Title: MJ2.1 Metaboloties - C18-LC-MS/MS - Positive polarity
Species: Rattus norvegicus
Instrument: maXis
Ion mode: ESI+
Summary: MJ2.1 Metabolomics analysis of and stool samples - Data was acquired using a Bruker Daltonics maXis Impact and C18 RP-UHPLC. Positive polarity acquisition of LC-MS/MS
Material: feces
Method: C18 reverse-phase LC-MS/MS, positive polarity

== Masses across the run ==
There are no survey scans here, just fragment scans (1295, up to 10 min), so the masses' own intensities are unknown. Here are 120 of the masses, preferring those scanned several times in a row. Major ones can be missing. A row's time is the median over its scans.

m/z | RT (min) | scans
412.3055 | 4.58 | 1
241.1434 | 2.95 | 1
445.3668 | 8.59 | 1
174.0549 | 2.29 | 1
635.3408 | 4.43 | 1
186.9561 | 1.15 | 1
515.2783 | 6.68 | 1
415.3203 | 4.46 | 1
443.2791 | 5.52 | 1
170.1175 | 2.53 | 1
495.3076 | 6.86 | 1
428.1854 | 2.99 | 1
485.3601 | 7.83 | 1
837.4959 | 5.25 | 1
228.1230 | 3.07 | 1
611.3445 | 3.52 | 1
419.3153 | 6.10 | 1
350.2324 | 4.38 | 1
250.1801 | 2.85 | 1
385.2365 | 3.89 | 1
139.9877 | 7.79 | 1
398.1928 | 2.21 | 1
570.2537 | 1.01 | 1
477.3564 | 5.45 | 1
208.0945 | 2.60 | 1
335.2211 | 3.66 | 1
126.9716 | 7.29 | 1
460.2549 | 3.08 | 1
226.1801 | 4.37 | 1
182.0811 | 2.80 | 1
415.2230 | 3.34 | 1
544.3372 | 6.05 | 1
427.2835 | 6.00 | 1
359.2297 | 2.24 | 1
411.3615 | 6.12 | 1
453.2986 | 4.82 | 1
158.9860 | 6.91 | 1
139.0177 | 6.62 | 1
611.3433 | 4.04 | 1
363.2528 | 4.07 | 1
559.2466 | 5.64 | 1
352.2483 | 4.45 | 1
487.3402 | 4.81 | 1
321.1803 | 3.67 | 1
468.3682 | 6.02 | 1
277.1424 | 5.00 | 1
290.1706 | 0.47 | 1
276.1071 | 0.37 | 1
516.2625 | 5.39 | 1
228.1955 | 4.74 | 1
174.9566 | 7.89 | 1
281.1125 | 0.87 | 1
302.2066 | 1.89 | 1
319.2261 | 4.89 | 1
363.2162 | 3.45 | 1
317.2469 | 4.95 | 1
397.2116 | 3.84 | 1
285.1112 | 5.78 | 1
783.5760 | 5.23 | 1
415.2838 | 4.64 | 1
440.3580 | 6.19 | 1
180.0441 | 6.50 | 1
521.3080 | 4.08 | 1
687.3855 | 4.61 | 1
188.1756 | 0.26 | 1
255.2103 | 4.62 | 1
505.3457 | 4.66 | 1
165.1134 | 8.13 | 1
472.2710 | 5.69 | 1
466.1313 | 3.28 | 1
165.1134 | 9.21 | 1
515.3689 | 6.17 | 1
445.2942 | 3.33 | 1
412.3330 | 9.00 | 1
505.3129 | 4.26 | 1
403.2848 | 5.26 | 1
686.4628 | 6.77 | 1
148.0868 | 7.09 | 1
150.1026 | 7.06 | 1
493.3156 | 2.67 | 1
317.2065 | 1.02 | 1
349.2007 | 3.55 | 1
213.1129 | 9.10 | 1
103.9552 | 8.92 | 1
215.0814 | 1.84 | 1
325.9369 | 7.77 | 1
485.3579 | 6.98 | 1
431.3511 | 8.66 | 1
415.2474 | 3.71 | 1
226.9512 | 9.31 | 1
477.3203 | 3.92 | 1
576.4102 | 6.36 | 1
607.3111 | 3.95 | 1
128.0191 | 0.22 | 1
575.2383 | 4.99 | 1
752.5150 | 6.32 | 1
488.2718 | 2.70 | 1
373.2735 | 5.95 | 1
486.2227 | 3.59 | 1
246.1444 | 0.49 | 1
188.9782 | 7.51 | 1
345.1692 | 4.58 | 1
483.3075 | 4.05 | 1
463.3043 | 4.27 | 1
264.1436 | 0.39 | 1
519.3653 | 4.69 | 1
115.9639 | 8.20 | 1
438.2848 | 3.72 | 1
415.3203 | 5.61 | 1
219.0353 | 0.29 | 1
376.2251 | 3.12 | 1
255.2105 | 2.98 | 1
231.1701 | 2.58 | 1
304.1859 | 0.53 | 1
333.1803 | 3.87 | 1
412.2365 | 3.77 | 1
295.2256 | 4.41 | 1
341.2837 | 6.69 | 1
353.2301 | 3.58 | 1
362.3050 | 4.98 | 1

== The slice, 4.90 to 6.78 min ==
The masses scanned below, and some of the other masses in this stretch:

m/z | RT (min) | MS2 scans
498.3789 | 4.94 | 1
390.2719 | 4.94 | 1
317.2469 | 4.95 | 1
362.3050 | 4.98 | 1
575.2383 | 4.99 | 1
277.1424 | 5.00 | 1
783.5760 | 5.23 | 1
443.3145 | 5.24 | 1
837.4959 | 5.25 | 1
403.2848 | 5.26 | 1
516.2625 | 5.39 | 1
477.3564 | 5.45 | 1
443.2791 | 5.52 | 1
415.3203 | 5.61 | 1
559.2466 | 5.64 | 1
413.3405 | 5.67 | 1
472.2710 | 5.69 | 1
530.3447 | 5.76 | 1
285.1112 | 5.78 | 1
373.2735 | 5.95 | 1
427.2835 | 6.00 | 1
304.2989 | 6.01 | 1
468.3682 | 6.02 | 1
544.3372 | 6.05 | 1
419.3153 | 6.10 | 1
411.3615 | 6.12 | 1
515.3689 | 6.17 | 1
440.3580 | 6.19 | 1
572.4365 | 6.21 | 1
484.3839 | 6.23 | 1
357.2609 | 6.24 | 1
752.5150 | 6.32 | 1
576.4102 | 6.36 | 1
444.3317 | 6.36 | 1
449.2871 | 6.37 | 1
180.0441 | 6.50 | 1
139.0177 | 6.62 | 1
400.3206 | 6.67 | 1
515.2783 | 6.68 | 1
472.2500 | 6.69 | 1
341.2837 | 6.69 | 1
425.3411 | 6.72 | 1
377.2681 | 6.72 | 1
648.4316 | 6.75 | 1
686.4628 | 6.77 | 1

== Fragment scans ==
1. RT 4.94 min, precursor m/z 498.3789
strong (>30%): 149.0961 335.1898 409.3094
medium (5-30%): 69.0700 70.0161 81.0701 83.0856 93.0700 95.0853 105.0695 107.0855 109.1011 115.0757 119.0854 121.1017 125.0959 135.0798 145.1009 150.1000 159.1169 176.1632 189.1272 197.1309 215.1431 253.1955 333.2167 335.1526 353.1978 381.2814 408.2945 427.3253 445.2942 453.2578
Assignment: Tentative composition C28H52NO6+. (p = 0.55).
Peak formulas, by exact mass: 69.0700 C5H9+ | 81.0701 C6H9+ | 83.0856 C6H11+ | 93.0700 C7H9+ | 95.0853 C7H11+ | 105.0695 C8H9+ | 107.0855 C8H11+ | 109.1011 C8H13+ | 115.0757 C6H11O2+ | 119.0854 C9H11+ | 121.1017 C9H13+ | 125.0959 C8H13O+ | 135.0798 C9H11O+ | 145.1009 C11H13+ | 149.0961 C10H13O+ | 159.1169 C12H15+ | 189.1272 C13H17O+ | 215.1431 C15H19O+ | 253.1955 C19H25+ | 409.3094 C28H41O2+

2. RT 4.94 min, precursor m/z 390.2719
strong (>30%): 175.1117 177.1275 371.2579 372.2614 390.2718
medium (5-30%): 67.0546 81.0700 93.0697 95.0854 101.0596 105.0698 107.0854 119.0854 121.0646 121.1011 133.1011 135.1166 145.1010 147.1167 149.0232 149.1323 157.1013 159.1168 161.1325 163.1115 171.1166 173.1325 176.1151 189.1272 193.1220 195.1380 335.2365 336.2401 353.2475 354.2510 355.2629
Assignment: C24H37O4+; most likely C24H36O4 as [M+H]+. No structure assigned. (p = 0.76) Likely class: Steroids and steroid derivatives. What was isolated is the M+1 isotope of that ion.

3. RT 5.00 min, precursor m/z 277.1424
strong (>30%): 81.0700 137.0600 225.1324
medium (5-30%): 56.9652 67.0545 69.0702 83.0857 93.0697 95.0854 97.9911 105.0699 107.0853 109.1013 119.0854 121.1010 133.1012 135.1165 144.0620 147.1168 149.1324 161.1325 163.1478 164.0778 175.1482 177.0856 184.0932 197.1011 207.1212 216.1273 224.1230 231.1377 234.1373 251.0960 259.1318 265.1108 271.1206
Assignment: Tentative composition C16H21O4+. This scan alone may not settle the call. (p = 0.86).
Peak formulas, by exact mass: 67.0545 C5H7+ | 69.0702 C5H9+ | 81.0700 C6H9+ loss of C10H12O4 | 83.0857 C6H11+ loss of C10H10O4 | 93.0697 C7H9+ loss of C9H12O4 | 95.0854 C7H11+ loss of C9H10O4 | 105.0699 C8H9+ loss of C8H12O4 | 107.0853 C8H11+ loss of C8H10O4 | 109.1013 C8H13+ loss of C8H8O4 | 119.0854 C9H11+ loss of C7H10O4 | 121.1010 C9H13+ loss of C7H8O4 | 133.1012 C10H13+ loss of C6H8O4 | 135.1165 C10H15+ loss of C6H6O4 | 137.0600 C8H9O2+ loss of C8H12O2 | 147.1168 C11H15+ loss of C5H6O4 | 149.1324 C11H17+ loss of C5H4O4 | 161.1325 C12H17+ loss of C4H4O4 | 163.1478 C12H19+ loss of C4H2O4 | 175.1482 C13H19+ loss of C3H2O4 | 231.1377 C15H19O2+ loss of CH2O2 | 259.1318 C16H19O3+ loss of H2O
Candidates, with the chance of each: CC1=C(C)C(=O)C(CCC2(C)CCC(=O)O2)=C(C)C1=O as [M+H]+, p=9% | CC(=CCC1=C(C)C(=O)C(C)=C(C)C1=O)CCC(=O)O as [M+H]+, p=5% | Tocopheronic acid, CC1=C(C)C(=O)C(CCC(C)(O)CCC(=O)O)=C(C)C1=O as [M+H-H2O]+, p=5% | something else, p=81%

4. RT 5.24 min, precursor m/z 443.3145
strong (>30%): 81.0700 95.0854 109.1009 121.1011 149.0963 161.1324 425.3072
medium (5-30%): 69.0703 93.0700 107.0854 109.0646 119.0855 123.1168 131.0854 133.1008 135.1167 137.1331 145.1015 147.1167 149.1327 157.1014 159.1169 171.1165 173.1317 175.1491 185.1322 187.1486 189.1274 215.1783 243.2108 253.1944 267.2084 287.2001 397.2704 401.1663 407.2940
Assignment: Tentative composition C28H43O4+. (p = 0.50).
Peak formulas, by exact mass: 69.0703 C5H9+ | 81.0700 C6H9+ | 93.0700 C7H9+ | 95.0854 C7H11+ | 107.0854 C8H11+ | 109.0646 C7H9O+ | 109.1009 C8H13+ | 119.0855 C9H11+ | 121.1011 C9H13+ | 123.1168 C9H15+ | 131.0854 C10H11+ | 133.1008 C10H13+ | 135.1167 C10H15+ | 137.1331 C10H17+ | 145.1015 C11H13+ | 147.1167 C11H15+ | 149.0963 C10H13O+ | 149.1327 C11H17+ | 157.1014 C12H13+ | 159.1169 C12H15+ | 161.1324 C12H17+ | 171.1165 C13H15+ | 173.1317 C13H17+ | 185.1322 C14H17+ | 187.1486 C14H19+ | 189.1274 C13H17O+ | 243.2108 C18H27+ | 253.1944 C19H25+ loss of C9H18O4 | 287.2001 C19H27O2+ loss of C9H16O2 | 407.2940 C28H39O2+ loss of 2 H2O

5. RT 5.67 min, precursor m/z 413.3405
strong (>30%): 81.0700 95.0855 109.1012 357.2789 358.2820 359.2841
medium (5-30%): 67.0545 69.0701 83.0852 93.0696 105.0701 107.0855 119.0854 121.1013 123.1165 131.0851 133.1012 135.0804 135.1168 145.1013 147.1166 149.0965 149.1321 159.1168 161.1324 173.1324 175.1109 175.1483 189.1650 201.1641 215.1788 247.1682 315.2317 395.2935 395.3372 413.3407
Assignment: C28H45O2+; most likely C28H44O2 as [M+H]+. No structure assigned. (p = 0.74).
Peak formulas, by exact mass: 67.0545 C5H7+ | 69.0701 C5H9+ | 81.0700 C6H9+ | 83.0852 C6H11+ | 93.0696 C7H9+ | 95.0855 C7H11+ | 105.0701 C8H9+ | 107.0855 C8H11+ | 109.1012 C8H13+ | 119.0854 C9H11+ | 121.1013 C9H13+ | 123.1165 C9H15+ | 131.0851 C10H11+ | 133.1012 C10H13+ | 135.0804 C9H11O+ | 135.1168 C10H15+ | 145.1013 C11H13+ | 147.1166 C11H15+ | 149.0965 C10H13O+ | 149.1321 C11H17+ | 159.1168 C12H15+ | 161.1324 C12H17+ | 173.1324 C13H17+ | 175.1109 C12H15O+ | 175.1483 C13H19+ | 201.1641 C15H21+ | 215.1788 C16H23+ loss of C12H22O2 | 247.1682 C16H23O2+ loss of C12H22 | 315.2317 C21H31O2+ loss of C7H14 | 357.2789 C24H37O2+ loss of C4H8 | 413.3407 C28H45O2+ (precursor)
Candidates for C28H44O2 [M+H]+, with the chance of each: 1alpha-hydroxyvitamin D2, C=C1C(=CC=C2CCCC3(C)C2CCC3C(C)C=CC(C)C(C)C)CC(O)CC1O, p=46% | 25-hydroxyvitamin D2, C=C1CCC(O)CC1=CC=C1CCCC2(C)C1CCC2C(C)C=CC(C)C(C)(C)O, p=15% | something else, p=39%

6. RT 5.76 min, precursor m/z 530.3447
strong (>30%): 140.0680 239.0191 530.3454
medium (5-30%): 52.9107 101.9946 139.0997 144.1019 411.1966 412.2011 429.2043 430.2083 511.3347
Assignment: [M+Na]+ of C29H49NO6; a weak lead is Val-CA, CC(C)C(NC(=O)CCC(C)C1CCC2C3C(O)CC4CC(O)CCC4(C)C3CC(O)C12C)C(=O)O or something close to it. (p = 0.62).
Peak formulas, by exact mass: 101.9946 C4HNNaO+ | 140.0680 C5H11NNaO2+ | 144.1019 C7H14NO2+ | 530.3454 C29H49NNaO6+ (precursor)

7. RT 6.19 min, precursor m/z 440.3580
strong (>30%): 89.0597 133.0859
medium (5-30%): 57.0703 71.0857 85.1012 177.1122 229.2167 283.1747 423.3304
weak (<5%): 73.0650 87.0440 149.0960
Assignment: [M+NH4]+ of C22H46O7; a weak lead is CCCCCCCCCCOCCOCCOCCOCCOCCOCCO or something close to it. (p = 0.64).
Peak formulas, by exact mass: 57.0703 C4H9+ | 71.0857 C5H11+ | 73.0650 C4H9O+ | 85.1012 C6H13+ | 87.0440 C4H7O2+ | 89.0597 C4H9O2+ | 133.0859 C6H13O3+ | 149.0960 C10H13O+ | 177.1122 C8H17O4+ | 229.2167 C14H29O2+ | 283.1747 C12H27O7+ loss of C10H23N | 423.3304 C22H47O7+ loss of NH3

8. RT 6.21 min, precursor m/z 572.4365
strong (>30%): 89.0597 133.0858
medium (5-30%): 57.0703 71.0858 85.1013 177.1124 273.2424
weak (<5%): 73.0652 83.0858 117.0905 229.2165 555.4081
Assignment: [M+NH4]+ of C28H58O10; a weak lead is CCCCCCCCCCOCCOCCOCCOCCOCCOCCOCCOCCOCCO or something close to it. (p = 0.54). Likely class: Organooxygen compounds.
Peak formulas, by exact mass: 57.0703 C4H9+ | 71.0858 C5H11+ | 73.0652 C4H9O+ | 83.0858 C6H11+ | 85.1013 C6H13+ | 89.0597 C4H9O2+ | 117.0905 C6H13O2+ | 133.0858 C6H13O3+ | 177.1124 C8H17O4+ | 229.2165 C14H29O2+ | 273.2424 C16H33O3+ | 555.4081 C28H59O10+ loss of NH3

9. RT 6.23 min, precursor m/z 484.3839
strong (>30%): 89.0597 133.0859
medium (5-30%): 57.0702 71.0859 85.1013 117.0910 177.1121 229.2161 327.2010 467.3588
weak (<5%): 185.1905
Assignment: [M+NH4]+ of C24H50O8; a weak lead is CCCCCCCCCCOCCOCCOCCOCCOCCOCCOCCO or something close to it. (p = 0.67). Likely class: Organooxygen compounds.
Peak formulas, by exact mass: 57.0702 C4H9+ | 71.0859 C5H11+ | 85.1013 C6H13+ | 89.0597 C4H9O2+ | 117.0910 C6H13O2+ | 133.0859 C6H13O3+ | 177.1121 C8H17O4+ | 185.1905 C12H25O+ | 229.2161 C14H29O2+ | 327.2010 C14H31O8+ loss of C10H23N | 467.3588 C24H51O8+ loss of NH3

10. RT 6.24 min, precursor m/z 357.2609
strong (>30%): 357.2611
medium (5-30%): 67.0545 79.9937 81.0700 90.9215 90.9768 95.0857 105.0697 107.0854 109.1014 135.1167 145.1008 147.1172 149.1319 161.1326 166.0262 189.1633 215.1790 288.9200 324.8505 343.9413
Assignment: By mass alone: 161.1326 C12H17+, 149.1319 C11H17+, 147.1172 C11H15+, 145.1008 C11H13+, 135.1167 C10H15+, 109.1014 C8H13+, 107.0854 C8H11+, 105.0697 C8H9+, 95.0857 C7H11+, 81.0700 C6H9+, 67.0545 C5H7+.

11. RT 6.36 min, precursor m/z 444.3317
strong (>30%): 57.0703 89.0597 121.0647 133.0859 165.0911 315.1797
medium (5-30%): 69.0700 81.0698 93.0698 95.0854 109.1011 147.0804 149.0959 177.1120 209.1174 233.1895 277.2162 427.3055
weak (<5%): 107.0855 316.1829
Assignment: [M+NH4]+ of C24H42O6, probably CC(C)(C)CC(C)(C)c1ccc(OCCOCCOCCOCCOCCO)cc1. (p = 0.76). Likely class: Benzene and substituted derivatives.
Peak formulas, by exact mass: 57.0703 C4H9+ | 69.0700 C5H9+ | 81.0698 C6H9+ | 93.0698 C7H9+ | 95.0854 C7H11+ | 107.0855 C8H11+ | 109.1011 C8H13+ | 121.0647 C8H9O+ | 147.0804 C10H11O+ | 149.0959 C10H13O+ | 165.0911 C10H13O2+ | 209.1174 C12H17O3+ | 233.1895 C16H25O+ | 315.1797 C16H27O6+ loss of C8H19N | 427.3055 C24H43O6+ loss of NH3
Candidates for C24H42O6 [M+NH4]+, with the chance of each: CC(C)(C)CC(C)(C)c1ccc(OCCOCCOCCOCCOCCO)cc1, p=76% | something else, p=24%

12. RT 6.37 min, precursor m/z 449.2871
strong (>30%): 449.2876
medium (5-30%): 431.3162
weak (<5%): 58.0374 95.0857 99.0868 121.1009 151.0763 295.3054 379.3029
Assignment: Appears at about the same time as scan 11, and the two masses fit one molecule, C24H42O6, as [M+NH4]+ there and [M+Na]+ here. So this ion is probably C24H42NaO6+.

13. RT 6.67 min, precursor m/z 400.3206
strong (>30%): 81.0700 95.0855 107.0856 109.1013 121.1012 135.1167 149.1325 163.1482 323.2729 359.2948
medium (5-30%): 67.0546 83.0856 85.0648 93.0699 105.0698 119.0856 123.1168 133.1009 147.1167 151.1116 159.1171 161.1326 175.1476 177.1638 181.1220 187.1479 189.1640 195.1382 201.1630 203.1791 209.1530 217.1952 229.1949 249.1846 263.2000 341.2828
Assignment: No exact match. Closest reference: a known compound, CC(CCC(=O)O)C1CCC2C3CCC4CC(NCC(=O)O)CCC4(C)C3CCC12C ([M+H]+ 434.3265), shifted by -34.0055 (-H2O2). Ion C26H42NO2+, neutral C26H41NO2. Likely change: H2O2 fewer. Treat the relationship as a lead only.
Peak formulas, by exact mass: 81.0700 C6H9+ | 83.0856 C6H11+ | 93.0699 C7H9+ | 95.0855 C7H11+ | 107.0856 C8H11+ | 109.1013 C8H13+ | 119.0856 C9H11+ | 121.1012 C9H13+ | 123.1168 C9H15+ | 133.1009 C10H13+ | 135.1167 C10H15+ | 147.1167 C11H15+ | 149.1325 C11H17+ | 151.1116 C10H15O+ | 161.1326 C12H17+ | 163.1482 C12H19+ | 175.1476 C13H19+ | 177.1638 C13H21+ | 181.1220 C11H17O2+ | 187.1479 C14H19+ | 189.1640 C14H21+ | 195.1382 C12H19O2+ | 201.1630 C15H21+ loss of C11H21NO2 | 203.1791 C15H23+ loss of C11H19NO2 | 209.1530 C13H21O2+ loss of C13H21N | 217.1952 C16H25+ loss of C10H17NO2 | 229.1949 C17H25+ loss of C9H17NO2 | 249.1846 C16H25O2+ loss of C10H17N | 263.2000 C17H27O2+ loss of C9H15N | 323.2729 C24H35+ loss of C2H7NO2 | 341.2828 C24H37O+ loss of C2H5NO | 359.2948 C24H39O2+ loss of C2H3N

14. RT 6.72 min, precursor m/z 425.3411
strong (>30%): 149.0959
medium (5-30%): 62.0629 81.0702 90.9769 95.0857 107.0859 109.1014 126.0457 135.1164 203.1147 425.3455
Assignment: Ion formula C29H45O2+; adduct and structure open. (p = 1.00). Likely class: Prenol lipids.
Peak formulas, by exact mass: 81.0702 C6H9+ | 95.0857 C7H11+ | 107.0859 C8H11+ | 109.1014 C8H13+ | 135.1164 C10H15+ | 149.0959 C10H13O+ | 425.3455 C29H45O2+ (precursor)

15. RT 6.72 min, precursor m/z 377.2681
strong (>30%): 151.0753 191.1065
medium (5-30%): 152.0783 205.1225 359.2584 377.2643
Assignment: Ion formula C23H37O4+; adduct and structure open. (p = 0.96). Likely class: Benzopyrans.
Peak formulas, by exact mass: 151.0753 C9H11O2+ | 191.1065 C12H15O2+ loss of C11H22O2 | 205.1225 C13H17O2+ loss of C10H20O2 | 359.2584 C23H35O3+ loss of H2O | 377.2643 C23H37O4+ (precursor)

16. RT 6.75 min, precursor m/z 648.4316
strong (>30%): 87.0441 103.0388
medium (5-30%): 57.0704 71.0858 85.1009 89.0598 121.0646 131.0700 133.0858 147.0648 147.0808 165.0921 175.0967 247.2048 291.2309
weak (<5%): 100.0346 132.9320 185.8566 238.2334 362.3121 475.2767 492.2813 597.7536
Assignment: C33H62NO11+; most likely C33H58O11 as [M+NH4]+. No structure assigned. (p = 0.97).
Peak formulas, by exact mass: 57.0704 C4H9+ | 71.0858 C5H11+ | 85.1009 C6H13+ | 87.0441 C4H7O2+ | 89.0598 C4H9O2+ | 103.0388 C4H7O3+ | 121.0646 C8H9O+ | 131.0700 C6H11O3+ | 133.0858 C6H13O3+ | 147.0648 C6H11O4+ | 147.0808 C10H11O+ | 175.0967 C8H15O4+ | 247.2048 C17H27O+ | 291.2309 C19H31O2+ | 492.2813 C23H42NO10+ loss of C10H20O
Candidates for C33H58O11 [M+NH4]+, with the chance of each: CCCCCCCCCc1ccc(OCCOCCOCCOCCOCCOCCOCCOCCOCC(=O)O)cc1 (in silico), p=11% | CCC(C)CCC(CC)c1ccc(OCCOCCOCCOCCOCCOCCOCCOCCOCC(=O)O)cc1, p=5% | something else, p=84%

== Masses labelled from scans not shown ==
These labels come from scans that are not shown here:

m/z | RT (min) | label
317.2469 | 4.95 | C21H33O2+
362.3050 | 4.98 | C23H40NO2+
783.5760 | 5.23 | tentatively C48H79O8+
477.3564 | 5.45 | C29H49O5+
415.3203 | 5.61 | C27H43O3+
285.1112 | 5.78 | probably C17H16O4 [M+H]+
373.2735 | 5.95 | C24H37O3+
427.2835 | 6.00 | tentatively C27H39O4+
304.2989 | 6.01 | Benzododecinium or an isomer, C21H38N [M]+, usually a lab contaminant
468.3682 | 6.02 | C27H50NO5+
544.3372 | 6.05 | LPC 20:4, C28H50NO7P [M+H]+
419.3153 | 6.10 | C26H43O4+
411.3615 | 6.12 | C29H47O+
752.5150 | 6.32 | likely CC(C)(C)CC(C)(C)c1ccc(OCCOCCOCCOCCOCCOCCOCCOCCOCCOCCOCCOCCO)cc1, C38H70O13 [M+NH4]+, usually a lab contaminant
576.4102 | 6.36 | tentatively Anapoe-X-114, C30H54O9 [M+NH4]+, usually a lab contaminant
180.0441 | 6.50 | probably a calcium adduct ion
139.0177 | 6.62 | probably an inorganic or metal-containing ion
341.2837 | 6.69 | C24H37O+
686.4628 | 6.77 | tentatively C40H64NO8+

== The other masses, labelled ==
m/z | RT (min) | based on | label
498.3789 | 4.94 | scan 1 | tentatively C28H52NO6+
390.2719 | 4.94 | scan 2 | perhaps an isotope peak of C24H37O4+
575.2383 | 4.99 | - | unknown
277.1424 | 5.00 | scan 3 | tentatively C16H21O4+
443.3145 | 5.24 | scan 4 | tentatively C28H43O4+
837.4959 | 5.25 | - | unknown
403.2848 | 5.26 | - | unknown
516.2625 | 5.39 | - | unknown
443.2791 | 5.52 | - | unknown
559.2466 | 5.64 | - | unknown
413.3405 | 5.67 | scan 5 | probably C28H44O2 [M+H]+
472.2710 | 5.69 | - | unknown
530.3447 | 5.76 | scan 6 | tentatively Val-CA or an isomer, C29H49NO6 [M+Na]+
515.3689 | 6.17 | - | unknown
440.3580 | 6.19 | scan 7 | tentatively CCCCCCCCCCOCCOCCOCCOCCOCCOCCO or an isomer, C22H46O7 [M+NH4]+, usually a lab contaminant
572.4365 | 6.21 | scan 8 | tentatively CCCCCCCCCCOCCOCCOCCOCCOCCOCCOCCOCCOCCO or an isomer, C28H58O10 [M+NH4]+, usually a lab contaminant
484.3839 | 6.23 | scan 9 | tentatively CCCCCCCCCCOCCOCCOCCOCCOCCOCCOCCO or an isomer, C24H50O8 [M+NH4]+, usually a lab contaminant
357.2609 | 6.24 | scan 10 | unknown
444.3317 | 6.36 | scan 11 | likely CC(C)(C)CC(C)(C)c1ccc(OCCOCCOCCOCCOCCO)cc1, C24H42O6 [M+NH4]+, usually a lab contaminant
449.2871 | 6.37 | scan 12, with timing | probably [M+Na]+ of the molecule that gives 444.3317 (likely CC(C)(C)CC(C)(C)c1ccc(OCCOCCOCCOCCOCCO)cc1), usually a lab contaminant
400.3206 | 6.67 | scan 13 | probably C26H41NO2 [M+H]+
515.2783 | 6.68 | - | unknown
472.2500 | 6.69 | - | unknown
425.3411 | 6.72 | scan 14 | C29H45O2+
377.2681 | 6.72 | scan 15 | C23H37O4+
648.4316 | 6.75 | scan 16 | probably C33H58O11 [M+NH4]+

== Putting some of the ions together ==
- At 6.36 min, 2 masses probably come from one molecule, likely CC(C)(C)CC(C)(C)c1ccc(OCCOCCOCCOCCOCCO)cc1 (C24H42O6), usually a lab contaminant: 444.3317 [M+NH4]+ and 449.2871 [M+Na]+.